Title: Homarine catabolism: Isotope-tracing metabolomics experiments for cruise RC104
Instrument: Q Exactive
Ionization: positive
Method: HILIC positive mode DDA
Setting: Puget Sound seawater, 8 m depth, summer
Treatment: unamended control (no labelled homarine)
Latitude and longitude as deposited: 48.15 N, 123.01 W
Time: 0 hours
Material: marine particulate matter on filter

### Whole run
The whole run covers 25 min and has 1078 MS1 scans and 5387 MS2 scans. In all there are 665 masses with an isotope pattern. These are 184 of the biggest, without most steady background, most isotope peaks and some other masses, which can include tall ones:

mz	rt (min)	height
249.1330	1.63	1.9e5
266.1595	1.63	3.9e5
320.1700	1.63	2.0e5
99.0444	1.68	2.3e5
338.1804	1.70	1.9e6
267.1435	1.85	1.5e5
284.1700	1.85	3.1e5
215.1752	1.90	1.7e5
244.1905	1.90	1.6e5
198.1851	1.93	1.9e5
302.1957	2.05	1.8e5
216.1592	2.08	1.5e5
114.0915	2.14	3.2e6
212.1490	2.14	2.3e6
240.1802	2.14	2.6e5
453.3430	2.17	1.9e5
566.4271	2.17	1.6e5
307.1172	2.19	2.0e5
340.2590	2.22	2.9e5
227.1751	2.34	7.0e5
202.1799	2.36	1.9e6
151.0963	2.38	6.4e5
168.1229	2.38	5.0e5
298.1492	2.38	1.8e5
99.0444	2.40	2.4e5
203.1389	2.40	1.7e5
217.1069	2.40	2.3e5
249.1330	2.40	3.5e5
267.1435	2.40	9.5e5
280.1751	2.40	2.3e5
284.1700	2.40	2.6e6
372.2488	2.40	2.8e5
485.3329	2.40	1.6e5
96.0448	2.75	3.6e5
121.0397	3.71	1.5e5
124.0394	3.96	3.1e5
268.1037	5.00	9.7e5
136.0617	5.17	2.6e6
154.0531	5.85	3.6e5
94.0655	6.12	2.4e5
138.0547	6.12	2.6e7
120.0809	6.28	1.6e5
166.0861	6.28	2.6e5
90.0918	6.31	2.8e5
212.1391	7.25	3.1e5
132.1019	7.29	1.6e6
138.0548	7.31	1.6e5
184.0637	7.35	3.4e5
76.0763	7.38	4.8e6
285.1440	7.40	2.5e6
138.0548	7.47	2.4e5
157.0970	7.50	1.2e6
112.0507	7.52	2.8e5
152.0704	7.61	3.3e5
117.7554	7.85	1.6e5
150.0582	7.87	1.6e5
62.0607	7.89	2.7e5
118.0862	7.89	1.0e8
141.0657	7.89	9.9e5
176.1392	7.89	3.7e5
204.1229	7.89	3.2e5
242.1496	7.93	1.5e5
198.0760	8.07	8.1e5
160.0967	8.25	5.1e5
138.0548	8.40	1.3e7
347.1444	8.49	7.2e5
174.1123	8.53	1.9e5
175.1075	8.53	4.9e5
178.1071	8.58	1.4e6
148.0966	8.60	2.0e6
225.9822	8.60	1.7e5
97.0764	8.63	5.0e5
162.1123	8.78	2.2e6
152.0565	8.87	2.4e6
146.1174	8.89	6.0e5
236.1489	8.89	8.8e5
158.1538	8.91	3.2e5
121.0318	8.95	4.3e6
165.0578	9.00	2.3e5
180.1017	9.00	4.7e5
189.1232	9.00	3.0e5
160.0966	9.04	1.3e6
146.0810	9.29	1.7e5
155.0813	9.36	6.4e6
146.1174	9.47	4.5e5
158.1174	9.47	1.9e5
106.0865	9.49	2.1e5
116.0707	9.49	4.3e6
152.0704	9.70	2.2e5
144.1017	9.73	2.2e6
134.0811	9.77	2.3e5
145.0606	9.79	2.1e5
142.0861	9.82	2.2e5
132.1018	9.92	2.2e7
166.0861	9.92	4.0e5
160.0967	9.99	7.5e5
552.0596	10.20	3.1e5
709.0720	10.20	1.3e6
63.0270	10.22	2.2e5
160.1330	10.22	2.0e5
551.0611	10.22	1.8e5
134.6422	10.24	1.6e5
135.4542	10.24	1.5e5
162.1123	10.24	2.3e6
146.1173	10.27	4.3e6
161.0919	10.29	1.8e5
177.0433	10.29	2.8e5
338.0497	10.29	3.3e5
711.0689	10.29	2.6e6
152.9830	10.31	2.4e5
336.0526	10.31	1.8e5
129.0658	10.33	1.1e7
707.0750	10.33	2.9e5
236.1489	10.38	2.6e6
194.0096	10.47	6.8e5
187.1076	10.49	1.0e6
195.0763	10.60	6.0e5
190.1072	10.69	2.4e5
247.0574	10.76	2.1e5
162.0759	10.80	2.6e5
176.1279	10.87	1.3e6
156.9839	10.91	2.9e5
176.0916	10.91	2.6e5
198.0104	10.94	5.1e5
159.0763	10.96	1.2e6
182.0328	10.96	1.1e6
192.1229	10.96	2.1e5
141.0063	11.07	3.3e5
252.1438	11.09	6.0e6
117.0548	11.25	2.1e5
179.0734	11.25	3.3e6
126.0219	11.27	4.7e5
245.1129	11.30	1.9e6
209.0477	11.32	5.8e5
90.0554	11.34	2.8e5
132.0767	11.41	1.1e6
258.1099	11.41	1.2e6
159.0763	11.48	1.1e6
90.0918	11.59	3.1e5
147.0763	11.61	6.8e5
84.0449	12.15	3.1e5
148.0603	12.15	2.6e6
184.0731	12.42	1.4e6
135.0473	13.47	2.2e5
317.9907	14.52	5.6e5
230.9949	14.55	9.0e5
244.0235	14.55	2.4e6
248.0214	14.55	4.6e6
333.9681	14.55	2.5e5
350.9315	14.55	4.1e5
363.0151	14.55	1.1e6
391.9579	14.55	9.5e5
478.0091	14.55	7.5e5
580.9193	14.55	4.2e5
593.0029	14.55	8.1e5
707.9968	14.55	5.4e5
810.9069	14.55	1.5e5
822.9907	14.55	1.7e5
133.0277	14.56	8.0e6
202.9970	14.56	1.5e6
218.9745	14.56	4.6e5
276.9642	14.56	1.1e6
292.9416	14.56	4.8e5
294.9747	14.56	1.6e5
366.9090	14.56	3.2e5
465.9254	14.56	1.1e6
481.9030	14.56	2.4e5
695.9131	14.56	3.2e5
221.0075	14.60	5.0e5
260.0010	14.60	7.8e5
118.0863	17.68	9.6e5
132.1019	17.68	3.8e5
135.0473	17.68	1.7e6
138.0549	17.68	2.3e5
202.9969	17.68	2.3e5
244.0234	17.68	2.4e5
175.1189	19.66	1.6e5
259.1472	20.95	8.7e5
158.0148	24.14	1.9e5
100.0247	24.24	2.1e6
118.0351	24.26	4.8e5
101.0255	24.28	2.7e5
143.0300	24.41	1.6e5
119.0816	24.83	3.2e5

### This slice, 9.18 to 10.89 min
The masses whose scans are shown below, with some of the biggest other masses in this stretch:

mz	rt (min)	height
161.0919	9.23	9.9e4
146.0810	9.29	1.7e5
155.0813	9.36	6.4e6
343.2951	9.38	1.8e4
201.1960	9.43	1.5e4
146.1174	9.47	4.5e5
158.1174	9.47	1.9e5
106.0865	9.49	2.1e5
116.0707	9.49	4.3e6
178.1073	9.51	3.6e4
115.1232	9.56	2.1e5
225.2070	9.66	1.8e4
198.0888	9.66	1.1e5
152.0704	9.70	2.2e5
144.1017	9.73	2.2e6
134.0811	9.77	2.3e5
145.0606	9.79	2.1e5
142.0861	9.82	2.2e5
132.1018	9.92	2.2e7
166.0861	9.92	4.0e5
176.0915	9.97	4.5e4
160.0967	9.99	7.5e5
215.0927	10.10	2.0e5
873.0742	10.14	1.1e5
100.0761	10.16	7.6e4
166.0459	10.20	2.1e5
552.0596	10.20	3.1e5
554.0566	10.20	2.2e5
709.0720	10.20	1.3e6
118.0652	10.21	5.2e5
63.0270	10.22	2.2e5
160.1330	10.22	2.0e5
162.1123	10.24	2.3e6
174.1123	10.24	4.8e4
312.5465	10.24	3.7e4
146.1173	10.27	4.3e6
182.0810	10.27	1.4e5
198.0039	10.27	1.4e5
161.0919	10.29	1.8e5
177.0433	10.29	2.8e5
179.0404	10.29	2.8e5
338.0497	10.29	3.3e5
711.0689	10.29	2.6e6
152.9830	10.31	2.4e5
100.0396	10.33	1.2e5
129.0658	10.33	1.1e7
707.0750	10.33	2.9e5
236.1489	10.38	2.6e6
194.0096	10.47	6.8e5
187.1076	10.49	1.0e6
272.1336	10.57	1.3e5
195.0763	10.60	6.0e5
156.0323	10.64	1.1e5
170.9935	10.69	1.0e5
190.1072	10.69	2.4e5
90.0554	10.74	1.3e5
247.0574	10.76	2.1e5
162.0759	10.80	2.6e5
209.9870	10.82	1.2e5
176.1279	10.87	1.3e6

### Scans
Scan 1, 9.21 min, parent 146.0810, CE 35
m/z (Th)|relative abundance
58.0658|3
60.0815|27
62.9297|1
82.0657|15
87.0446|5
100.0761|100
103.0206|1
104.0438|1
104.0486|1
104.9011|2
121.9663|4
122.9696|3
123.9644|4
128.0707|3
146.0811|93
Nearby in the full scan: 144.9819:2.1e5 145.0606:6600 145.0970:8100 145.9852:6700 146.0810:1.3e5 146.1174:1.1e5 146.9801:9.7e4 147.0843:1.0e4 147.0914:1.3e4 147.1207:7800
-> C6H12NO3+; most likely C6H11NO3 as [M+H]+. No structure assigned. Class: Carboxylic acids and derivatives.
Possible structures for C6H11NO3 [M+H]+ (probability):
- CN1CC(O)CC1C(=O)O 30%
- O=C(O)C1CCC(O)CN1 9%
- none of these 61%
Peak formulas, by exact mass:
- 146.0811: precursor
- 100.0761: C5H10NO+ (CH2O2 lost)
- 87.0446: C4H7O2+ (C2H5NO lost)
- 82.0657: C5H8N+ (CH2O2 + H2O lost)
- 60.0815: C3H10N+ (C3H2O3 lost)

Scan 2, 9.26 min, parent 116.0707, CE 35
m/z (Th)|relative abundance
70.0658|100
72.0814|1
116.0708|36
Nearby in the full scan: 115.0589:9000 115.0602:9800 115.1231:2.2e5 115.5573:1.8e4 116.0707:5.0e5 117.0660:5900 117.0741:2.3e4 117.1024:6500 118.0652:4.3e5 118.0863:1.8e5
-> Ion formula C5H10NO2+; adduct and structure open.
Possible structures for C5H9NO2 [M+H]+ (probability):
- Proline, O=C(O)C1CCCN1 36%
- none of these 64%
Peak formulas, by exact mass:
- 116.0708: precursor
- 70.0658: C4H8N+ (CH2O2 lost)

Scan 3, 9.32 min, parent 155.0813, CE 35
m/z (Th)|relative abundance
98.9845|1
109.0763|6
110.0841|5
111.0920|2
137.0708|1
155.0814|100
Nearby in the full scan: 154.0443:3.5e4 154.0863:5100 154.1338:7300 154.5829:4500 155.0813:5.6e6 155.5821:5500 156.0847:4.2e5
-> Ion formula C7H11N2O2+; adduct and structure open.
Possible structures for C7H10N2O2 [M+H]+ (probability):
- 2-(3,5-dimethylimidazol-4-yl)acetic acid, Cc1ncn(C)c1CC(=O)O 9%
- 2-(2,3-dimethylimidazol-4-yl)acetic acid, Cc1ncc(CC(=O)O)n1C 3%
- none of these 88%
Peak formulas, by exact mass:
- 155.0814: precursor
- 137.0708: C7H9N2O+ (H2O lost)
- 111.0920: C6H11N2+ (CO2 lost)
- 109.0763: C6H9N2+ (CH2O2 lost)

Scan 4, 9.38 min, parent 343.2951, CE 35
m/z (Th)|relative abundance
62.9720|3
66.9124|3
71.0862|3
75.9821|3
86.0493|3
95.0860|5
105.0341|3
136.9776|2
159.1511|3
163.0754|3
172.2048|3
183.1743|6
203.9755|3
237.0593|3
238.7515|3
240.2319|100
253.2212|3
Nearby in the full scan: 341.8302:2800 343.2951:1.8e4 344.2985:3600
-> Ion formula C19H39N2O3+; adduct and structure open.
Peak formulas, by exact mass:
- 240.2319: C15H30NO+
- 183.1743: C12H23O+
- 95.0860: C7H11+

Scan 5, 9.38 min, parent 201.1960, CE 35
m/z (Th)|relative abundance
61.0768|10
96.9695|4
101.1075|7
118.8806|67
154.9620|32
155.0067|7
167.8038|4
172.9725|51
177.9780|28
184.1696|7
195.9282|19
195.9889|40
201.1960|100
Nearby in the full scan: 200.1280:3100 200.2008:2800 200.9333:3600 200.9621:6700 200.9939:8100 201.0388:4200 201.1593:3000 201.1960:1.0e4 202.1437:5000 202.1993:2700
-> Small ions: 101.1075 C5H13N2+. Formula: undetermined. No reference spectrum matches. The spectrum may be mixed.

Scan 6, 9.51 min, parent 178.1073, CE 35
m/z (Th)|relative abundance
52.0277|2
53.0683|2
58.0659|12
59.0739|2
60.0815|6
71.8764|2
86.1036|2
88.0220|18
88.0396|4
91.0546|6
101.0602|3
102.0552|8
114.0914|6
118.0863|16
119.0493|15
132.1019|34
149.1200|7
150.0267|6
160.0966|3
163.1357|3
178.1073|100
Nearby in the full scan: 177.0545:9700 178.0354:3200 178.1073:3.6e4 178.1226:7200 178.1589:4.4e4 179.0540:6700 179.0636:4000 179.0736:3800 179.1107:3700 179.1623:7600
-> C7H16NO4+; most likely C7H15NO4 as [M+H]+. No structure assigned. Class: Carboxylic acids and derivatives.
Possible structures for C7H15NO4 [M+H]+ (probability):
- CC(CO)NC(C(=O)O)C(C)O 8%
- CC(NC(C)(C)C(=O)O)C(O)O 7%
- 2-[[(2S)-1,1-dihydroxypropan-2-yl]amino]butanoic acid, CCC(NC(C)C(O)O)C(=O)O 4%
- none of these 81%
Peak formulas, by exact mass:
- 178.1073: precursor
- 160.0966: C7H14NO3+ (H2O lost)
- 132.1019: C6H14NO2+ (CH2O2 lost)
- 118.0863: C5H12NO2+ (C2H4O2 lost)
- 114.0914: C6H12NO+ (CH2O2 + H2O lost)
- 102.0552: C4H8NO2+ (C3H8O2 lost)
- 101.0602: C5H9O2+ (C2H7NO2 lost)
- 88.0396: C3H6NO2+ (C4H10O2 lost)
- 60.0815: C3H10N+
- 58.0659: C3H8N+

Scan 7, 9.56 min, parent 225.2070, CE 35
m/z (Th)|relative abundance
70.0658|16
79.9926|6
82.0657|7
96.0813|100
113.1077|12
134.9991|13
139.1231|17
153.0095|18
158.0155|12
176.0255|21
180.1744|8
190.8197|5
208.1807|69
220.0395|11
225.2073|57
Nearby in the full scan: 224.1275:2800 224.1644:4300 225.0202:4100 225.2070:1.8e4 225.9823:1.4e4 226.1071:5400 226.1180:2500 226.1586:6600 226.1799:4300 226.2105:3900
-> C12H25N4+; most likely C12H24N4 as [M+H]+. No structure assigned.
Possible structures for C12H24N4 [M+H]+ (probability):
- CC1CC2NC(C)NC3NC(C)CC(N1)C23 14%
- 5,12-dimethyl-1,4,8,11-tetrazacyclotetradeca-4,11-diene, CC1=NCCNCCC(C)=NCCNCC1 10%
- CC1CC2NC(C)CC3NC(C)CC(N1)N32 4%
- none of these 72%
Peak formulas, by exact mass:
- 225.2073: precursor
- 208.1807: C12H22N3+ (NH3 lost)
- 139.1231: C8H15N2+ (C4H10N2 lost)
- 113.1077: C6H13N2+
- 96.0813: C6H10N+
- 82.0657: C5H8N+
- 70.0658: C4H8N+

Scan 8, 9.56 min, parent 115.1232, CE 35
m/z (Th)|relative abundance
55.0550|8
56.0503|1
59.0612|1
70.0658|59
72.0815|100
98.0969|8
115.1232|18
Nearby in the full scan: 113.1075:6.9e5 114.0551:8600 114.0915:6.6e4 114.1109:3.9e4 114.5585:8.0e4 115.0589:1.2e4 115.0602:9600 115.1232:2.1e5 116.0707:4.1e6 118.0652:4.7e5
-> C6H15N2+; most likely C6H14N2 as [M+H]+. No structure assigned. Class: Organonitrogen compounds.
Peak formulas, by exact mass:
- 115.1232: precursor
- 98.0969: C6H12N+ (NH3 lost)
- 72.0815: C4H10N+ (C2H5N lost)
- 70.0658: C4H8N+ (C2H7N lost)
- 55.0550: C4H7+ (C2H8N2 lost)

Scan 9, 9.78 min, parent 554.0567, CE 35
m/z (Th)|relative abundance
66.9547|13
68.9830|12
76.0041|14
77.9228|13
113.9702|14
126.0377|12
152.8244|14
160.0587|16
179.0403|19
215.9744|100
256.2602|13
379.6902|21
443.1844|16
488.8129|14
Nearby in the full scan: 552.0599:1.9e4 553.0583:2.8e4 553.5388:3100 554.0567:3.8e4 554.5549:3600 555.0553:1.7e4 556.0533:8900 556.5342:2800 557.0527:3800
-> Likely inorganic or metal-containing ion.

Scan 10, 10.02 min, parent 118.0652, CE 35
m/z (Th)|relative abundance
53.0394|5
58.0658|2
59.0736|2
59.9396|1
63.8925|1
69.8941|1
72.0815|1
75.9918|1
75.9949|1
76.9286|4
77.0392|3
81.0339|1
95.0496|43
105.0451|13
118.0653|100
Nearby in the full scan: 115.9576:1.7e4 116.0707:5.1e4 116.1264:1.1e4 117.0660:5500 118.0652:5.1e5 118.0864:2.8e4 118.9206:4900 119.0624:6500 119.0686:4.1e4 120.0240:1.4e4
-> Tentative composition C8H8N+.

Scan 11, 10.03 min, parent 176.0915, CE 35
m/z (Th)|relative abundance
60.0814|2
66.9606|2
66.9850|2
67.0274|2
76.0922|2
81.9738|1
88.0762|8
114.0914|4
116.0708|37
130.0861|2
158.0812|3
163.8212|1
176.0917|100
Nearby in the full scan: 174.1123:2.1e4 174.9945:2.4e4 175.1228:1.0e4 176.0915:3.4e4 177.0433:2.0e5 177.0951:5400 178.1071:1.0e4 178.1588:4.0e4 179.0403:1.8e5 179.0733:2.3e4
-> C7H14NO4+; most likely C7H13NO4 as [M+H]+. No structure assigned.
Peak formulas, by exact mass:
- 176.0917: precursor
- 158.0812: C7H12NO3+ (H2O lost)
- 130.0861: C6H12NO2+ (CH2O2 lost)
- 116.0708: C5H10NO2+ (C2H4O2 lost)
- 114.0914: C6H12NO+ (CH2O3 lost)
- 88.0762: C4H10NO+ (C3H4O3 lost)
- 60.0814: C3H10N+

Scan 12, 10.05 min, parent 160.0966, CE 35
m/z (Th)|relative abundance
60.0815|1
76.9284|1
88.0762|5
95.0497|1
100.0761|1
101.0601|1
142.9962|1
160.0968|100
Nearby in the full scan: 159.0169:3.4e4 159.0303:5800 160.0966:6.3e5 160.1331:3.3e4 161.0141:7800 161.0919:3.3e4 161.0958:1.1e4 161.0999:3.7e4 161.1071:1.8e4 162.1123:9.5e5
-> C7H14NO3+; most likely C7H13NO3 as [M+H]+. No structure assigned.
Peak formulas, by exact mass:
- 160.0968: precursor
- 101.0601: C5H9O2+ (C2H5NO lost)
- 100.0761: C5H10NO+ (C2H4O2 lost)
- 95.0497: C6H7O+
- 88.0762: C4H10NO+ (C3H4O2 lost)
- 60.0815: C3H10N+

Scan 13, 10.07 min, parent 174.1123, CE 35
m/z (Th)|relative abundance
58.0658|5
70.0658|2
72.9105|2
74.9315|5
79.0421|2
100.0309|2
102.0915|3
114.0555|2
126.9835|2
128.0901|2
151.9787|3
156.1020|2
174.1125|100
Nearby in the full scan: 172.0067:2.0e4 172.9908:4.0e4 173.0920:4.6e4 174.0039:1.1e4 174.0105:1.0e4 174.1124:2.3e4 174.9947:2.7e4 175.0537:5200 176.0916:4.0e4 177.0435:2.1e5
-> Tentative composition C8H16NO3+.
Peak formulas, by exact mass:
- 174.1125: precursor
- 156.1020: C8H14NO2+ (H2O lost)
- 114.0555: C5H8NO2+ (C3H8O lost)
- 102.0915: C5H12NO+ (C3H4O2 lost)
- 79.0421: C5H5N+•
- 70.0658: C4H8N+
- 58.0658: C3H8N+

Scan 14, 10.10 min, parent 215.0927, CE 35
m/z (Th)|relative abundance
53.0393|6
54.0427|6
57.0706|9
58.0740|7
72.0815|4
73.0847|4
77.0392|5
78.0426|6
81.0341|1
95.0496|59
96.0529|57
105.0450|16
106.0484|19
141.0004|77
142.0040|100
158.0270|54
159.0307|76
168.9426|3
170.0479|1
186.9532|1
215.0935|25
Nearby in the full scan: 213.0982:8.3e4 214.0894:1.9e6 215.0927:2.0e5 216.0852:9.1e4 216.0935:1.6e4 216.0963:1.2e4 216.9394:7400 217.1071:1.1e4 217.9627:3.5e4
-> Losses from the precursor: C4H8 to 159.0307. Small ions: 105.0450 C6H5N2+, 95.0496 C6H7O+, 77.0392 C6H5+. Formula: undetermined. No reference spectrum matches.

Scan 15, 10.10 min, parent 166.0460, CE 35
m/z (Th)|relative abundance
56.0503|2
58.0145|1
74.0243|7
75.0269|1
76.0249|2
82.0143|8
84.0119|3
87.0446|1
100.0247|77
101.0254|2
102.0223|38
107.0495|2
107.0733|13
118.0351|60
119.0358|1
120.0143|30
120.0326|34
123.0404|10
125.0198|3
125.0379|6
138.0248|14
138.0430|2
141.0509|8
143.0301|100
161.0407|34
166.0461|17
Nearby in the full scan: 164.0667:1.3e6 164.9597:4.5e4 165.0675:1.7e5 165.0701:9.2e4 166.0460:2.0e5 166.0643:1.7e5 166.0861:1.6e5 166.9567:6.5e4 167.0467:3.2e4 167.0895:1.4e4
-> Reads as magnesium adduct ion (MgC5H8N3O2+). The spectrum may be mixed.

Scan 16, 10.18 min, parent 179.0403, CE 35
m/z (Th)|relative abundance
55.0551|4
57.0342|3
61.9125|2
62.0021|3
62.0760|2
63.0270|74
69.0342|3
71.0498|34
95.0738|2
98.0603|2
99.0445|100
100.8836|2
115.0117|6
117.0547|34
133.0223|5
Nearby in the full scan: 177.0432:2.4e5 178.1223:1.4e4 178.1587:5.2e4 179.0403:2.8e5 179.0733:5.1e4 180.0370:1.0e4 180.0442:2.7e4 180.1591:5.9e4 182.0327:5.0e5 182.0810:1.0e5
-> Formula: undetermined. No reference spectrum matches.

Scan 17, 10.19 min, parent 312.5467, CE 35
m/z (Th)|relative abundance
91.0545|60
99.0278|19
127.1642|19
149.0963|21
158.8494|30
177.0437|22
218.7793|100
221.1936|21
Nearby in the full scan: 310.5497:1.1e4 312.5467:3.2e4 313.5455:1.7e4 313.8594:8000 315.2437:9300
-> Small ions: 91.0545 C7H7+. Formula: undetermined. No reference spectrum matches.

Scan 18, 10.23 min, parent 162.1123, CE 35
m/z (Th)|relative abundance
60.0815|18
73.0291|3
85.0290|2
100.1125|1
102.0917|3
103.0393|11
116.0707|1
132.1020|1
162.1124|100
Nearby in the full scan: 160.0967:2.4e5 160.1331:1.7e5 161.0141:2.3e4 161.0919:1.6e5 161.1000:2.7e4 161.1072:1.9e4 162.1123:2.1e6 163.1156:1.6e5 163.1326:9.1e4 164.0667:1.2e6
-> Ion formula C7H16NO3+; adduct and structure open.
Peak formulas, by exact mass:
- 162.1124: precursor
- 132.1020: C6H14NO2+ (CH2O lost)
- 103.0393: C4H7O3+ (C3H9N lost)
- 102.0917: C5H12NO+ (C2H4O2 lost)
- 85.0290: C4H5O2+
- 73.0291: C3H5O2+ (C4H11NO lost)
- 60.0815: C3H10N+

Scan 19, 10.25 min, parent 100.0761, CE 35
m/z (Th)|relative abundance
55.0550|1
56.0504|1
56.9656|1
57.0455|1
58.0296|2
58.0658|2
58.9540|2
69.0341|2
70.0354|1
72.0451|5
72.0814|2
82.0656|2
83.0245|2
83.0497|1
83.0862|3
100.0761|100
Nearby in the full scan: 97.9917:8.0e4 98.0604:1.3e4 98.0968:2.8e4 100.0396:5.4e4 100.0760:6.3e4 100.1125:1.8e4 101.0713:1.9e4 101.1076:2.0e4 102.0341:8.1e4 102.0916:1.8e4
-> C5H10NO+; most likely C5H9NO as [M+H]+. No structure assigned. The spectrum may be mixed.
Possible structures for C5H9NO [M+H]+ (probability):
- Butyl isocyanate, CCCCN=C=O 16%
- 4-ethylazetidin-2-one, CCC1CC(=O)N1 7%
- none of these 77%
Peak formulas, by exact mass:
- 100.0761: precursor
- 83.0497: C5H7O+ (NH3 lost)
- 82.0656: C5H8N+ (H2O lost)
- 72.0814: C4H10N+ (CO lost)
- 72.0451: C3H6NO+ (C2H4 lost)
- 69.0341: C4H5O+ (CH5N lost)
- 58.0658: C3H8N+ (C2H2O lost)
- 58.0296: C2H4NO+ (C3H6 lost)
- 56.0504: C3H6N+ (C2H4O lost)
- 55.0550: C4H7+ (CH3NO lost)

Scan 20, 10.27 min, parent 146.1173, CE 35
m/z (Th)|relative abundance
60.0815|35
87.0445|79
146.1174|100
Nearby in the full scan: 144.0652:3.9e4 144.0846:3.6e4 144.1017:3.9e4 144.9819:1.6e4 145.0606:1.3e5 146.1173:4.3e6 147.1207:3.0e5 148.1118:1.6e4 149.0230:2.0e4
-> Ion formula C7H16NO2+; adduct and structure open.
Possible structures for C7H16NO2 [M]+ (probability):
- Deoxycarnitine, C[N+](C)(C)CCCC(=O)O 41%
- Acetylcholine, CC(=O)OCC[N+](C)(C)C 32%
- none of these 27%
Peak formulas, by exact mass:
- 146.1174: precursor
- 87.0445: C4H7O2+ (C3H9N lost)
- 60.0815: C3H10N+ (C4H6O2 lost)

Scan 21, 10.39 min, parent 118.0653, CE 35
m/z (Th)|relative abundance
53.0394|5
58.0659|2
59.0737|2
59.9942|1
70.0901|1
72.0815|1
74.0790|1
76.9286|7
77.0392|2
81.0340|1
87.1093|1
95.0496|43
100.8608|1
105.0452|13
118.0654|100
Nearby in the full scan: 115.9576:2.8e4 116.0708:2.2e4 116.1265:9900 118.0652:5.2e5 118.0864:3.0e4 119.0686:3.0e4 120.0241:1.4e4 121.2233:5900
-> Tentative composition C8H8N+.

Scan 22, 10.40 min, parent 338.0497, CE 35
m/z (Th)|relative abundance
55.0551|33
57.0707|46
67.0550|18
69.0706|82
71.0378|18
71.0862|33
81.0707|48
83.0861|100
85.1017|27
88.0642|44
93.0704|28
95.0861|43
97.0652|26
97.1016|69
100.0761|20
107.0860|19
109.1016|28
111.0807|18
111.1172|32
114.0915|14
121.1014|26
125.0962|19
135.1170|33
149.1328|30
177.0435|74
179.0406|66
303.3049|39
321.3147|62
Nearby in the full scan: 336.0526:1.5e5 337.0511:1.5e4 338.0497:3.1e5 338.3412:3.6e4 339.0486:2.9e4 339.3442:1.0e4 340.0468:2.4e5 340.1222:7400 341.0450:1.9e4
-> Small ions: 135.1170 C10H15+, 125.0962 C8H13O+, 121.1014 C9H13+, 114.0915 C6H12NO+, 111.1172 C8H15+, 111.0807 C7H11O+, 109.1016 C8H13+, 107.0860 C8H11+, 100.0761 C5H10NO+, 97.1016 C7H13+, 97.0652 C6H9O+, 95.0861 C7H11+, 93.0704 C7H9+, 85.1017 C6H13+, 83.0861 C6H11+, 71.0862 C5H11+. Formula: undetermined. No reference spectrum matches.

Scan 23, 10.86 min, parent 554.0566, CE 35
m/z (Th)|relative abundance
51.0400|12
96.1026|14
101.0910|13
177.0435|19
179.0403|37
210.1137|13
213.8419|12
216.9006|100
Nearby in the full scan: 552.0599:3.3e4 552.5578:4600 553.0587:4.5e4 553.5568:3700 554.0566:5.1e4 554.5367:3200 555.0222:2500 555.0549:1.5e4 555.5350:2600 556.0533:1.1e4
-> Formula: undetermined. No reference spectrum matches.

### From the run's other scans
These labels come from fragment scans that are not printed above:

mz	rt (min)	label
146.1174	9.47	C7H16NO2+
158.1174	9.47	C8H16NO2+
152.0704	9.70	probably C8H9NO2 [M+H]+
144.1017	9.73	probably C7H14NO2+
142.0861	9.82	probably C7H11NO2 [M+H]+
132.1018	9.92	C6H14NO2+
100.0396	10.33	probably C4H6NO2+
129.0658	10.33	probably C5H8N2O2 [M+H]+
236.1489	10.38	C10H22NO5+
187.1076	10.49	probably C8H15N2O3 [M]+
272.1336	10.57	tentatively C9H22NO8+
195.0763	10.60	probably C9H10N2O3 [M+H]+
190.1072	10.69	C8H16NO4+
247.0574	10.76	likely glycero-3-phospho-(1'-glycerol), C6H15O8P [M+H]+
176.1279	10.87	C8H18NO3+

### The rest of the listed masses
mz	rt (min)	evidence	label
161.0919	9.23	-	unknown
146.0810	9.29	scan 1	probably C6H11NO3 [M+H]+
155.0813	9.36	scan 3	C7H11N2O2+
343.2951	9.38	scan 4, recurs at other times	C19H39N2O3+ (perhaps background, or a peak's tail)
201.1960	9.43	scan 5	unknown
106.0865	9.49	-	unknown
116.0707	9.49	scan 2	C5H10NO2+
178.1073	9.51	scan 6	probably C7H15NO4 [M+H]+
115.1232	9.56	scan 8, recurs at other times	probably C6H14N2 [M+H]+ (perhaps background, or a peak's tail)
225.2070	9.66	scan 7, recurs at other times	probably C12H24N4 [M+H]+ (perhaps background, or a peak's tail)
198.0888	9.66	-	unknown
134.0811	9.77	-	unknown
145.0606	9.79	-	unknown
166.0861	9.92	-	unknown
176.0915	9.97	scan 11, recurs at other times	probably C7H13NO4 [M+H]+ (perhaps background, or a peak's tail)
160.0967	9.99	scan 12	probably C7H13NO3 [M+H]+
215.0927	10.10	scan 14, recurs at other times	unknown (perhaps background, or a peak's tail)
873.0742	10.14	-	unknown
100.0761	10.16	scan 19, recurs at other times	probably C5H9NO [M+H]+ (the spectrum may be mixed) (perhaps background, or a peak's tail)
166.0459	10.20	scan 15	probably a magnesium adduct ion
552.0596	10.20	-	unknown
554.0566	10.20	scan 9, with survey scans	probably an isotope peak of 552.0596
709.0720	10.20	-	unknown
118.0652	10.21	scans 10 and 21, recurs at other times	tentatively C8H8N+ (perhaps background, or a peak's tail)
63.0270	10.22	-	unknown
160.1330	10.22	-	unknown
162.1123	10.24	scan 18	C7H16NO3+
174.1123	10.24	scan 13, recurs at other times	tentatively C8H16NO3+ (perhaps background, or a peak's tail)
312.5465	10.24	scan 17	unknown
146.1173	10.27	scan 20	C7H16NO2+
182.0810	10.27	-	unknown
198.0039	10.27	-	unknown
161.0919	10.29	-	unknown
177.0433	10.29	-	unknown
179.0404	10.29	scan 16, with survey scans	probably an isotope peak of 177.0433
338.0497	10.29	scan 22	unknown
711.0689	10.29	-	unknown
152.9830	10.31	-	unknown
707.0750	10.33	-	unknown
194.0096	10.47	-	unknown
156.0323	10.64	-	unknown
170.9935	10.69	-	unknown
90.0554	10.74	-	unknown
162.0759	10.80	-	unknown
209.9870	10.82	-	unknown